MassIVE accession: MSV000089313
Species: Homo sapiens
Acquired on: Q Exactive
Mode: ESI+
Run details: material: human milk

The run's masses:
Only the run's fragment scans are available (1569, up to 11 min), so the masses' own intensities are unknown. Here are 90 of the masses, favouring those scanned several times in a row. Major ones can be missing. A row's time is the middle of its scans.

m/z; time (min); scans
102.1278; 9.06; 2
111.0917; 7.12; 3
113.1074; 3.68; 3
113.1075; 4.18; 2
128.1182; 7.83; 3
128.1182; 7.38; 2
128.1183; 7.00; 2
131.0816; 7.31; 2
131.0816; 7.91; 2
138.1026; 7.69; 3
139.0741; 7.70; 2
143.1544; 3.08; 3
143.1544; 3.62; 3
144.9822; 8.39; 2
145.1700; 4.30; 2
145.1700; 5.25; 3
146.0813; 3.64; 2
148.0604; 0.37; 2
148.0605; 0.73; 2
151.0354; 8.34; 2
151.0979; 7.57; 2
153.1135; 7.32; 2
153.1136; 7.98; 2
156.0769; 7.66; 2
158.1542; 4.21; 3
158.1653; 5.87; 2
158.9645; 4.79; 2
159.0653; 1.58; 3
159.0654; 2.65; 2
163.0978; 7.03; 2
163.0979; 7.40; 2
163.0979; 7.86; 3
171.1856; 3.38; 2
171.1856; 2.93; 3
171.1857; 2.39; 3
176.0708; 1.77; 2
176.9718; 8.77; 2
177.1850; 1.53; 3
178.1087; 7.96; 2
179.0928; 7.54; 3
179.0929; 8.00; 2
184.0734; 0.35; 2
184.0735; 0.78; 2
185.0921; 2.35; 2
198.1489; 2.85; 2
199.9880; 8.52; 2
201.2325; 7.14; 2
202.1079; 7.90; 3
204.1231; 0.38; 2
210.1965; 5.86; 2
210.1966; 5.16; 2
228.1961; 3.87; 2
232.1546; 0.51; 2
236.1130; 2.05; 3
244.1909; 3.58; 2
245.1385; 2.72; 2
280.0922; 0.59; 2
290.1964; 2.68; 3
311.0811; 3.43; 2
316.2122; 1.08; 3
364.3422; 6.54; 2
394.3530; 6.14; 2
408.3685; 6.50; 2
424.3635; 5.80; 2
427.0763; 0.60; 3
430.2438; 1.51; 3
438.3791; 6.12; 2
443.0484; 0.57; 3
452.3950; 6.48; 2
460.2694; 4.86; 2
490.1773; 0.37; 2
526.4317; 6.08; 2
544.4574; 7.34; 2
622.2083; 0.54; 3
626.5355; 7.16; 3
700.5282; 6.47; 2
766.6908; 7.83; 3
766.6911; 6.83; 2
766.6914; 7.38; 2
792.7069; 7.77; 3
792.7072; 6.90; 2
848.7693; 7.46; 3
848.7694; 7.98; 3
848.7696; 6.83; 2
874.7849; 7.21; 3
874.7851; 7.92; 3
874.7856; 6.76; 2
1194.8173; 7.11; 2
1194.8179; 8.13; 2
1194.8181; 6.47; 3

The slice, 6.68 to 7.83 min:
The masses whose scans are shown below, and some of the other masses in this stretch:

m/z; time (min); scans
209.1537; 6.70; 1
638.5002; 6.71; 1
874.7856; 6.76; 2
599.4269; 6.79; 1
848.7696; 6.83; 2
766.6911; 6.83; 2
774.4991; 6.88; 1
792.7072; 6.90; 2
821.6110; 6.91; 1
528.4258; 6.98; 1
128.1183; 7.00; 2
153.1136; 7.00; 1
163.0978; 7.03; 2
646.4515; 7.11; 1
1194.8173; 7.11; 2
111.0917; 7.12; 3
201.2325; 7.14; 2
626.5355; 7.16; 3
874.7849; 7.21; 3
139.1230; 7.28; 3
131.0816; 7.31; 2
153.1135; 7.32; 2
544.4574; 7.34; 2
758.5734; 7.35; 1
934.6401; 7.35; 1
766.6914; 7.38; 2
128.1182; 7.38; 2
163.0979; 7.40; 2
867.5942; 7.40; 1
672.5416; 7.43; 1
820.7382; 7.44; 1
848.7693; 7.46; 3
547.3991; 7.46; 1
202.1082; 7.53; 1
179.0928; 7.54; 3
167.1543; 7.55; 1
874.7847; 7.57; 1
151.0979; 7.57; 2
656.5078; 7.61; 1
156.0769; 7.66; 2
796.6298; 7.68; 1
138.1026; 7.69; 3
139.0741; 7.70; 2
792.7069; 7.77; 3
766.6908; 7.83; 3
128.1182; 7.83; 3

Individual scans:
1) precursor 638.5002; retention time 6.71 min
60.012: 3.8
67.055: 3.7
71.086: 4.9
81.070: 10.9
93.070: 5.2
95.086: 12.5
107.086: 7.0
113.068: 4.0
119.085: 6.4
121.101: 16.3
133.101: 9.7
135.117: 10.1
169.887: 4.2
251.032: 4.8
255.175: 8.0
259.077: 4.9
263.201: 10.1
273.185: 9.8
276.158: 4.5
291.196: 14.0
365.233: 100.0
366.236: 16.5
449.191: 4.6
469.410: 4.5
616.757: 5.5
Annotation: C37H68NO7+; most likely C37H64O7 as [M+NH4]+. No structure assigned.
Peaks: m/z 71.086 C5H11+; m/z 81.070 C6H9+; m/z 93.070 C7H9+; m/z 95.086 C7H11+; m/z 107.086 C8H11+; m/z 119.085 C9H11+; m/z 121.101 C9H13+; m/z 133.101 C10H13+; m/z 135.117 C10H15+; m/z 255.175 C18H23O+; m/z 263.201 C17H27O2+; m/z 273.185 C18H25O2+; m/z 291.196 C18H27O3+; m/z 365.233 C21H33O5+

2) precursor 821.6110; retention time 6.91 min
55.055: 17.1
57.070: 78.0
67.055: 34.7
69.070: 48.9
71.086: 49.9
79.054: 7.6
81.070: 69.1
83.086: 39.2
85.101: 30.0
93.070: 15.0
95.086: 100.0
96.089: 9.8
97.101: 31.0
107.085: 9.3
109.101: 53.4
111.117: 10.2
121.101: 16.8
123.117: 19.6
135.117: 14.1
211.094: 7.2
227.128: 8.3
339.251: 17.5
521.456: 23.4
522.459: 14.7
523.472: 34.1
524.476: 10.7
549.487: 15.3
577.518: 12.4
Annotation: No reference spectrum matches. No confident formula. Low-mass fragments fit 135.117 C10H15+, 123.117 C9H15+, 121.101 C9H13+, 111.117 C8H15+, 109.101 C8H13+, 107.085 C8H11+, 97.101 C7H13+, 95.086 C7H11+, 93.070 C7H9+, 85.101 C6H13+, 83.086 C6H11+, 81.070 C6H9+, 79.054 C6H7+, 71.086 C5H11+, 69.070 C5H9+, 67.055 C5H7+.

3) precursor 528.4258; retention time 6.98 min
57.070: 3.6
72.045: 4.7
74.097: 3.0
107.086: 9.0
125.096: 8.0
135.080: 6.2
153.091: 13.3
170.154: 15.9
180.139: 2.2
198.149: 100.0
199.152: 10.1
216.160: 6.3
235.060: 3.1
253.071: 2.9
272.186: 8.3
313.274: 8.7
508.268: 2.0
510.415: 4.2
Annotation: C30H58NO6+; most likely C30H57NO6 as [M+H]+. No structure assigned. Class: Glycerolipids.
Peaks: m/z 72.045 C3H6NO+; m/z 107.086 C8H11+; m/z 125.096 C8H13O+; m/z 135.080 C9H11O+; m/z 153.091 C9H13O2+; m/z 170.154 C10H20NO+; m/z 198.149 C11H20NO2+; m/z 216.160 C11H22NO3+; m/z 272.186 C14H26NO4+; m/z 313.274 C19H37O3+; m/z 510.415 C30H56NO5+ loss of H2O

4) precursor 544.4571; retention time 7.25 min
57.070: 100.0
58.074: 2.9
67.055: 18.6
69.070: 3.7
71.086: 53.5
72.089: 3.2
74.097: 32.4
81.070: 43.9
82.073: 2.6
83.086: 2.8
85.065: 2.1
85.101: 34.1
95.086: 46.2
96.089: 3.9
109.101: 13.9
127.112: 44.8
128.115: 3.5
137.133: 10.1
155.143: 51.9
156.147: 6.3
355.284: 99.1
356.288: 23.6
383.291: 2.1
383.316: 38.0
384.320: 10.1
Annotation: Ion formula C31H62NO6+; adduct and structure open. Class: Glycerolipids.
Peaks: m/z 57.070 C4H9+; m/z 67.055 C5H7+; m/z 71.086 C5H11+; m/z 81.070 C6H9+; m/z 85.101 C6H13+; m/z 95.086 C7H11+; m/z 109.101 C8H13+; m/z 127.112 C8H15O+; m/z 137.133 C10H17+; m/z 155.143 C10H19O+; m/z 355.284 C21H39O4+ loss of C10H23NO2; m/z 383.316 C23H43O4+ loss of C8H19NO2

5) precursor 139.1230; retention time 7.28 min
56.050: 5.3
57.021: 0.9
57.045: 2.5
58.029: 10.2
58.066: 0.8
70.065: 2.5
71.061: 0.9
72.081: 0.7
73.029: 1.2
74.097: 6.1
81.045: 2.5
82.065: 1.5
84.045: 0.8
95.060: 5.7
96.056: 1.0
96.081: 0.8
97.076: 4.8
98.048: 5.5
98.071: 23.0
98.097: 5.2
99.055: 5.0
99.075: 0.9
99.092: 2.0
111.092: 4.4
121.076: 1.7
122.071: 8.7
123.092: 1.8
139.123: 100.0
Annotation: Ion formula probably C8H15N2+. This scan alone may not settle the call.

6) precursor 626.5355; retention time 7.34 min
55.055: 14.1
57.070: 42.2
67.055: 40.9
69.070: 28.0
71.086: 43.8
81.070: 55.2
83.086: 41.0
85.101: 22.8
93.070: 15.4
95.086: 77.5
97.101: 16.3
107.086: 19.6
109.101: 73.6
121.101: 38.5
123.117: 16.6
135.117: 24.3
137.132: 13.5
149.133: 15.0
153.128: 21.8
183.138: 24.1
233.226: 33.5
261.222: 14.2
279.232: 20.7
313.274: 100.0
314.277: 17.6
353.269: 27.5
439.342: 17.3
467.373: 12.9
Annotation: C37H72NO6+; most likely C37H68O6 as [M+NH4]+. No structure assigned. Class: Glycerolipids.
Peaks: m/z 55.055 C4H7+; m/z 57.070 C4H9+; m/z 67.055 C5H7+; m/z 69.070 C5H9+; m/z 71.086 C5H11+; m/z 81.070 C6H9+; m/z 83.086 C6H11+; m/z 85.101 C6H13+; m/z 93.070 C7H9+; m/z 95.086 C7H11+; m/z 97.101 C7H13+; m/z 107.086 C8H11+; m/z 109.101 C8H13+; m/z 121.101 C9H13+; m/z 123.117 C9H15+; m/z 135.117 C10H15+; m/z 137.132 C10H17+; m/z 149.133 C11H17+; m/z 153.128 C10H17O+; m/z 183.138 C11H19O2+; m/z 233.226 C17H29+; m/z 261.222 C18H29O+; m/z 279.232 C18H31O2+; m/z 313.274 C19H37O3+; m/z 353.269 C21H37O4+; m/z 439.342 C26H47O5+ loss of C11H25NO; m/z 467.373 C28H51O5+ loss of C9H21NO

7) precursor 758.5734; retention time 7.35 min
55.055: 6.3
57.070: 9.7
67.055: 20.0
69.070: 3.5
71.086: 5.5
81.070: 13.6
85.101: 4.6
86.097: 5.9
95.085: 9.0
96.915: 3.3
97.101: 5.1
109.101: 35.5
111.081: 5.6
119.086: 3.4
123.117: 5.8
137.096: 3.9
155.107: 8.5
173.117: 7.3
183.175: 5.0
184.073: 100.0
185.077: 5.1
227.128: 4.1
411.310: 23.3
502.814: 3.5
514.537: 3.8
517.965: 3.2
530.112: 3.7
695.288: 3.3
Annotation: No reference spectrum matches. No confident formula. Low-mass fragments fit 173.117 C9H17O3+, 155.107 C9H15O2+, 123.117 C9H15+, 111.081 C7H11O+, 109.101 C8H13+, 97.101 C7H13+, 95.085 C7H11+, 86.097 C5H12N+, 81.070 C6H9+, 71.086 C5H11+, 67.055 C5H7+, 55.055 C4H7+.

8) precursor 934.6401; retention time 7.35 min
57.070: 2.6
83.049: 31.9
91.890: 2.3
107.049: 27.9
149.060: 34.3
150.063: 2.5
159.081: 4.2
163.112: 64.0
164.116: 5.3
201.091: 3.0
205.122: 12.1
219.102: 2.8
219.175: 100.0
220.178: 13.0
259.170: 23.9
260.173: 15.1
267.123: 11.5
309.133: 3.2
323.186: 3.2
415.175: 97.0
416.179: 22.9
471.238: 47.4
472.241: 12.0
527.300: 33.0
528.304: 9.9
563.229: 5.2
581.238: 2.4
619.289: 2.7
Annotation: [M+NH4]+ of C56H84O10; best candidate, uncertain: CC(C)(C)c1cc(CCC(=O)OCC(CO)(COC(=O)CCc2cc(C(C)(C)C)c(O)c(C(C)(C)C)c2)COC(=O)CCc2cc(C(C)(C)C)c(O)c(C(C)(C)C)c2)cc(C(C)(C)C)c1O. Class: Benzene and substituted derivatives.
Possible structures for C56H84O10 [M+NH4]+ (probability): 0.68 CC(C)(C)c1cc(CCC(=O)OCC(CO)(COC(=O)CCc2cc(C(C)(C)C)c(O)c(C(C)(C)C)c2)COC(=O)CCc2cc(C(C)(C)C)c(O)c(C(C)(C)C)c2)cc(C(C)(C)C)c1O; 0.32 other
Peaks: m/z 83.049 C5H7O+; m/z 107.049 C7H7O+; m/z 149.060 C9H9O2+; m/z 159.081 C11H11O+; m/z 163.112 C11H15O+; m/z 205.122 C13H17O2+; m/z 219.175 C15H23O+; m/z 259.170 C17H23O2+; m/z 267.123 C14H19O5+; m/z 415.175 C23H27O7+; m/z 471.238 C27H35O7+; m/z 527.300 C31H43O7+

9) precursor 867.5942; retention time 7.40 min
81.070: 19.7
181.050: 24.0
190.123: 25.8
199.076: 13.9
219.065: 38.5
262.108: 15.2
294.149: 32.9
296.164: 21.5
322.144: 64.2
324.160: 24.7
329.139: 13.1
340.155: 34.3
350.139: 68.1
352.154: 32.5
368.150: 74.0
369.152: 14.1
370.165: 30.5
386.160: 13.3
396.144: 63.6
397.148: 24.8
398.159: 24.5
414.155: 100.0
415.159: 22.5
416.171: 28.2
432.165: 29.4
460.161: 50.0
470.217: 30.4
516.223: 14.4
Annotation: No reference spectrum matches. No confident formula. Low-mass fragments fit 81.070 C6H9+.

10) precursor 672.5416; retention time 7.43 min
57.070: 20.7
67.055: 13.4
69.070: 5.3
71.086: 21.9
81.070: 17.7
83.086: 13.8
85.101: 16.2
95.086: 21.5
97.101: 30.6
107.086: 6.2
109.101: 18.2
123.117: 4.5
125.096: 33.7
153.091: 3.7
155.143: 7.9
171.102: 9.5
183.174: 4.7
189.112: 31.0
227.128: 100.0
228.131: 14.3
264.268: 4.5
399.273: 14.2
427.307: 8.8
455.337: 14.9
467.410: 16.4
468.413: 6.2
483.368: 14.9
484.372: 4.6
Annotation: Ion formula probably C38H74NO8+.
Peaks: m/z 57.070 C4H9+; m/z 67.055 C5H7+; m/z 69.070 C5H9+; m/z 71.086 C5H11+; m/z 81.070 C6H9+; m/z 83.086 C6H11+; m/z 85.101 C6H13+; m/z 95.086 C7H11+; m/z 97.101 C7H13+; m/z 107.086 C8H11+; m/z 109.101 C8H13+; m/z 123.117 C9H15+; m/z 125.096 C8H13O+; m/z 155.143 C10H19O+; m/z 171.102 C9H15O3+; m/z 183.174 C12H23O+; m/z 189.112 C9H17O4+; m/z 227.128 C12H19O4+; m/z 264.268 C18H34N+; m/z 427.307 C24H43O6+; m/z 455.337 C26H47O6+; m/z 467.410 C29H55O4+; m/z 483.368 C28H51O6+ loss of C10H23NO2

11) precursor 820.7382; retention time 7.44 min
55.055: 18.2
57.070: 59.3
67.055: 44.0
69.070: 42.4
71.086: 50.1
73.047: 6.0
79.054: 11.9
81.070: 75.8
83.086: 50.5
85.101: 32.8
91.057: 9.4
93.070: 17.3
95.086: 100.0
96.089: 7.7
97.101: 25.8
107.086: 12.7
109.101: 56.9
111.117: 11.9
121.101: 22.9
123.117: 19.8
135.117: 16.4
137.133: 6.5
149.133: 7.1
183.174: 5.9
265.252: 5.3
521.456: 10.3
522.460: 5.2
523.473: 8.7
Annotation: C51H98NO6+; most likely C51H94O6 as [M+NH4]+. No structure assigned.
Peaks: m/z 55.055 C4H7+; m/z 57.070 C4H9+; m/z 67.055 C5H7+; m/z 69.070 C5H9+; m/z 71.086 C5H11+; m/z 79.054 C6H7+; m/z 81.070 C6H9+; m/z 83.086 C6H11+; m/z 85.101 C6H13+; m/z 93.070 C7H9+; m/z 95.086 C7H11+; m/z 97.101 C7H13+; m/z 107.086 C8H11+; m/z 109.101 C8H13+; m/z 111.117 C8H15+; m/z 121.101 C9H13+; m/z 123.117 C9H15+; m/z 135.117 C10H15+; m/z 137.133 C10H17+; m/z 149.133 C11H17+; m/z 183.174 C12H23O+; m/z 265.252 C18H33O+; m/z 521.456 C33H61O4+; m/z 523.473 C33H63O4+

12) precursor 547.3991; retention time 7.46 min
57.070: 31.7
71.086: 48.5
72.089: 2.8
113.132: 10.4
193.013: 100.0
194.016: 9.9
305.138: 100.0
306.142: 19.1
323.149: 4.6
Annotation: C33H55O6+; most likely C33H54O6 as [M+H]+. No structure assigned. Class: Benzene and substituted derivatives.
Peaks: m/z 57.070 C4H9+; m/z 71.086 C5H11+; m/z 113.132 C8H17+; m/z 193.013 C9H5O5+; m/z 305.138 C17H21O5+; m/z 323.149 C17H23O6+

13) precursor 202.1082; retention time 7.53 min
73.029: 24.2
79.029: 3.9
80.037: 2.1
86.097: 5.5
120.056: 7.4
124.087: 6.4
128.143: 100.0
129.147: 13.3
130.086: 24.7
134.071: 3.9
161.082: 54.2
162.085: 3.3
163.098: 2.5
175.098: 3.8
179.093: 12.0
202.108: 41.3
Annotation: Ion formula C9H16NO4+; adduct and structure open. This scan alone may not settle the call.

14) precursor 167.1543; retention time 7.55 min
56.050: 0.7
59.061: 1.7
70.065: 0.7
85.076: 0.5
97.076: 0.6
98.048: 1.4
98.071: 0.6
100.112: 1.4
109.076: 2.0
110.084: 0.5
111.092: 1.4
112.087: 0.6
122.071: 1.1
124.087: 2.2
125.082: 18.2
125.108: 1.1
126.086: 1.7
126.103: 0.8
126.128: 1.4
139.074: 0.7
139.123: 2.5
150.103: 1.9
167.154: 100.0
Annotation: Ion formula C10H19N2+; adduct and structure open. Another ion of the same compound would help confirm this.

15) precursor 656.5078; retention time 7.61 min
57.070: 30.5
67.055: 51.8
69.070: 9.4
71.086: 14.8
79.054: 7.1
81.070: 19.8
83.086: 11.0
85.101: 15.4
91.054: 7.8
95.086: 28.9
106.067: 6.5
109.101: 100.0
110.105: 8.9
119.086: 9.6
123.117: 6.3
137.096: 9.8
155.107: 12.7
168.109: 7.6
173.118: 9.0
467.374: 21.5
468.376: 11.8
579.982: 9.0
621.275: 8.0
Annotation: C37H70NO8+; most likely C37H66O8 as [M+NH4]+. No structure assigned. Class: Glycerolipids.
Peaks: m/z 57.070 C4H9+; m/z 67.055 C5H7+; m/z 69.070 C5H9+; m/z 71.086 C5H11+; m/z 79.054 C6H7+; m/z 81.070 C6H9+; m/z 83.086 C6H11+; m/z 85.101 C6H13+; m/z 91.054 C7H7+; m/z 95.086 C7H11+; m/z 109.101 C8H13+; m/z 119.086 C9H11+; m/z 123.117 C9H15+; m/z 137.096 C9H13O+; m/z 155.107 C9H15O2+; m/z 173.118 C9H17O3+; m/z 467.374 C28H51O5+ loss of C9H19NO3

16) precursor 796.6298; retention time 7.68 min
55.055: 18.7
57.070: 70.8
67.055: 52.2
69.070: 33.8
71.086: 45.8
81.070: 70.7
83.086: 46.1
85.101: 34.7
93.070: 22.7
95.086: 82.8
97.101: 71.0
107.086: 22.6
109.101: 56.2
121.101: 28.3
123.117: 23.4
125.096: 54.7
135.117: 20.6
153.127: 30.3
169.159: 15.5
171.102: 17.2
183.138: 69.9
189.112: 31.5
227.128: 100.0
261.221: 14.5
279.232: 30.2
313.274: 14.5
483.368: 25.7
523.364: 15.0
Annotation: Ion formula probably C46H86NO9+. Another ion of the same compound would help confirm this.
Peaks: m/z 55.055 C4H7+; m/z 57.070 C4H9+; m/z 67.055 C5H7+; m/z 69.070 C5H9+; m/z 71.086 C5H11+; m/z 81.070 C6H9+; m/z 83.086 C6H11+; m/z 85.101 C6H13+; m/z 93.070 C7H9+; m/z 95.086 C7H11+; m/z 97.101 C7H13+; m/z 107.086 C8H11+; m/z 109.101 C8H13+; m/z 121.101 C9H13+; m/z 123.117 C9H15+; m/z 125.096 C8H13O+; m/z 135.117 C10H15+; m/z 153.127 C10H17O+; m/z 169.159 C11H21O+; m/z 171.102 C9H15O3+; m/z 183.138 C11H19O2+; m/z 189.112 C9H17O4+; m/z 227.128 C12H19O4+; m/z 261.221 C18H29O+; m/z 279.232 C18H31O2+; m/z 313.274 C19H37O3+; m/z 483.368 C28H51O6+; m/z 523.364 C30H51O7+

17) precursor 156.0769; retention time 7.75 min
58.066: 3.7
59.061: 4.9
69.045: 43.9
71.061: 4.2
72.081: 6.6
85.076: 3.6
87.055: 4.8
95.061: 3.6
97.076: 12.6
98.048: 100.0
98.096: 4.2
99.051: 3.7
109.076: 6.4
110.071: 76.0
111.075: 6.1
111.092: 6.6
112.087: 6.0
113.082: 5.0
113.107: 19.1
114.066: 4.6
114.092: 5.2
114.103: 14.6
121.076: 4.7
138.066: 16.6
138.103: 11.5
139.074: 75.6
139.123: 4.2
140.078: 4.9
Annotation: [M+H]+ of C6H9N3O2, probably histidine, NC(Cc1c[nH]cn1)C(=O)O.
Possible structures for C6H9N3O2 [M+H]+ (probability): 0.76 histidine, NC(Cc1c[nH]cn1)C(=O)O; 0.24 other
Peaks: m/z 59.061 C2H7N2+ loss of C4H3NO2; m/z 69.045 C3H5N2+ loss of C3H5NO2; m/z 71.061 C3H7N2+ loss of C3H3NO2; m/z 72.081 C4H10N+ loss of C2N2O2; m/z 87.055 C3H7N2O+ loss of C3H3NO; m/z 97.076 C5H9N2+ loss of CHNO2; m/z 110.071 C5H8N3+ histidine immonium; m/z 112.087 C5H10N3+ loss of CO2; m/z 114.066 C4H8N3O+ loss of C2H2O; m/z 138.066 C6H8N3O+ loss of H2O; m/z 139.074 C6H9N3O+•

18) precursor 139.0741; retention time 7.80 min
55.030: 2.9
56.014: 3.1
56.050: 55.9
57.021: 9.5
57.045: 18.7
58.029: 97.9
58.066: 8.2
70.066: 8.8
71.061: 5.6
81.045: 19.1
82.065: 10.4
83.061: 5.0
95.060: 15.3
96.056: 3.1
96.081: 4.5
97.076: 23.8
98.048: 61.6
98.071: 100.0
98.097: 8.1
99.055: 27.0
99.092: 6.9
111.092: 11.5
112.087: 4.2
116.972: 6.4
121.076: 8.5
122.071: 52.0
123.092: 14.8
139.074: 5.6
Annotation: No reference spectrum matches. No confident formula. Low-mass fragments fit 122.071 C6H8N3+, 99.055 C4H7N2O+, 98.071 C4H8N3+, 97.076 C5H9N2+, 95.060 C5H7N2+, 82.065 C5H8N+, 81.045 C4H5N2+, 71.061 C3H7N2+, 70.066 C4H8N+, 58.066 C3H8N+.

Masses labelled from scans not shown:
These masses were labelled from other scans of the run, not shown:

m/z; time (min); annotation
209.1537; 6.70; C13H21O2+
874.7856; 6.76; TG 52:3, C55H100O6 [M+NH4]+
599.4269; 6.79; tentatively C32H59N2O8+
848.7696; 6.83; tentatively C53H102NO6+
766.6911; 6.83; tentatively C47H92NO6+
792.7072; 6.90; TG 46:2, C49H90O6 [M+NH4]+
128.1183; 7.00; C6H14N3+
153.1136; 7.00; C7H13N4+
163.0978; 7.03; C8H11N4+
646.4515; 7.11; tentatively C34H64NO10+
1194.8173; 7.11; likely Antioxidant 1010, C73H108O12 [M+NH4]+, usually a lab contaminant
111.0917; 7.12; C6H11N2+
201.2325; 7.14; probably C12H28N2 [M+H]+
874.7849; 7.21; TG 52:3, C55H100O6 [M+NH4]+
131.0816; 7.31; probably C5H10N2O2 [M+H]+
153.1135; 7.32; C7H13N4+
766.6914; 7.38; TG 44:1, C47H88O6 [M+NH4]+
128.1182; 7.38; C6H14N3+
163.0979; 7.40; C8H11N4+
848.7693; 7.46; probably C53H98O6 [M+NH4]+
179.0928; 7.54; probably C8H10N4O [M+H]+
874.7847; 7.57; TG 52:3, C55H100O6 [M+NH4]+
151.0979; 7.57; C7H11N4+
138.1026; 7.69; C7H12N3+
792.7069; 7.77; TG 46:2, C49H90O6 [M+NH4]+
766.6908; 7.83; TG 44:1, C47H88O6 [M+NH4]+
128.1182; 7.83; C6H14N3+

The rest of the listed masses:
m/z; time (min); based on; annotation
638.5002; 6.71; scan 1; probably C37H64O7 [M+NH4]+
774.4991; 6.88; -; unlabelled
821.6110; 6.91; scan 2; unlabelled
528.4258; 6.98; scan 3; probably C30H57NO6 [M+H]+
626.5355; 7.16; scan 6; probably C37H68O6 [M+NH4]+
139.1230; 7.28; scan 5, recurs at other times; tentatively C8H15N2+ (perhaps background, or a peak's tail)
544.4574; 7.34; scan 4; C31H62NO6+
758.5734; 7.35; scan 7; unlabelled
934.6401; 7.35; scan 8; tentatively CC(C)(C)c1cc(CCC(=O)OCC(CO)(COC(=O)CCc2cc(C(C)(C)C)c(O)c(C(C)(C)C)c2)COC(=O)CCc2cc(C(C)(C)C)c(O)c(C(C)(C)C)c2)cc(C(C)(C)C)c1O, C56H84O10 [M+NH4]+, usually a lab contaminant
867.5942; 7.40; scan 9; unlabelled
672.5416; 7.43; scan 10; tentatively C38H74NO8+
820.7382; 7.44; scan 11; probably C51H94O6 [M+NH4]+
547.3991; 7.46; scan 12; probably C33H54O6 [M+H]+
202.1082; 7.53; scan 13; probably C9H16NO4+
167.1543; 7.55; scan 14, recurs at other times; probably C10H19N2+ (perhaps background, or a peak's tail)
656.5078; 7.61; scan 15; probably C37H66O8 [M+NH4]+
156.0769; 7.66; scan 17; likely histidine, C6H9N3O2 [M+H]+
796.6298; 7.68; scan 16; tentatively C46H86NO9+
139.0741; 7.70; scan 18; unlabelled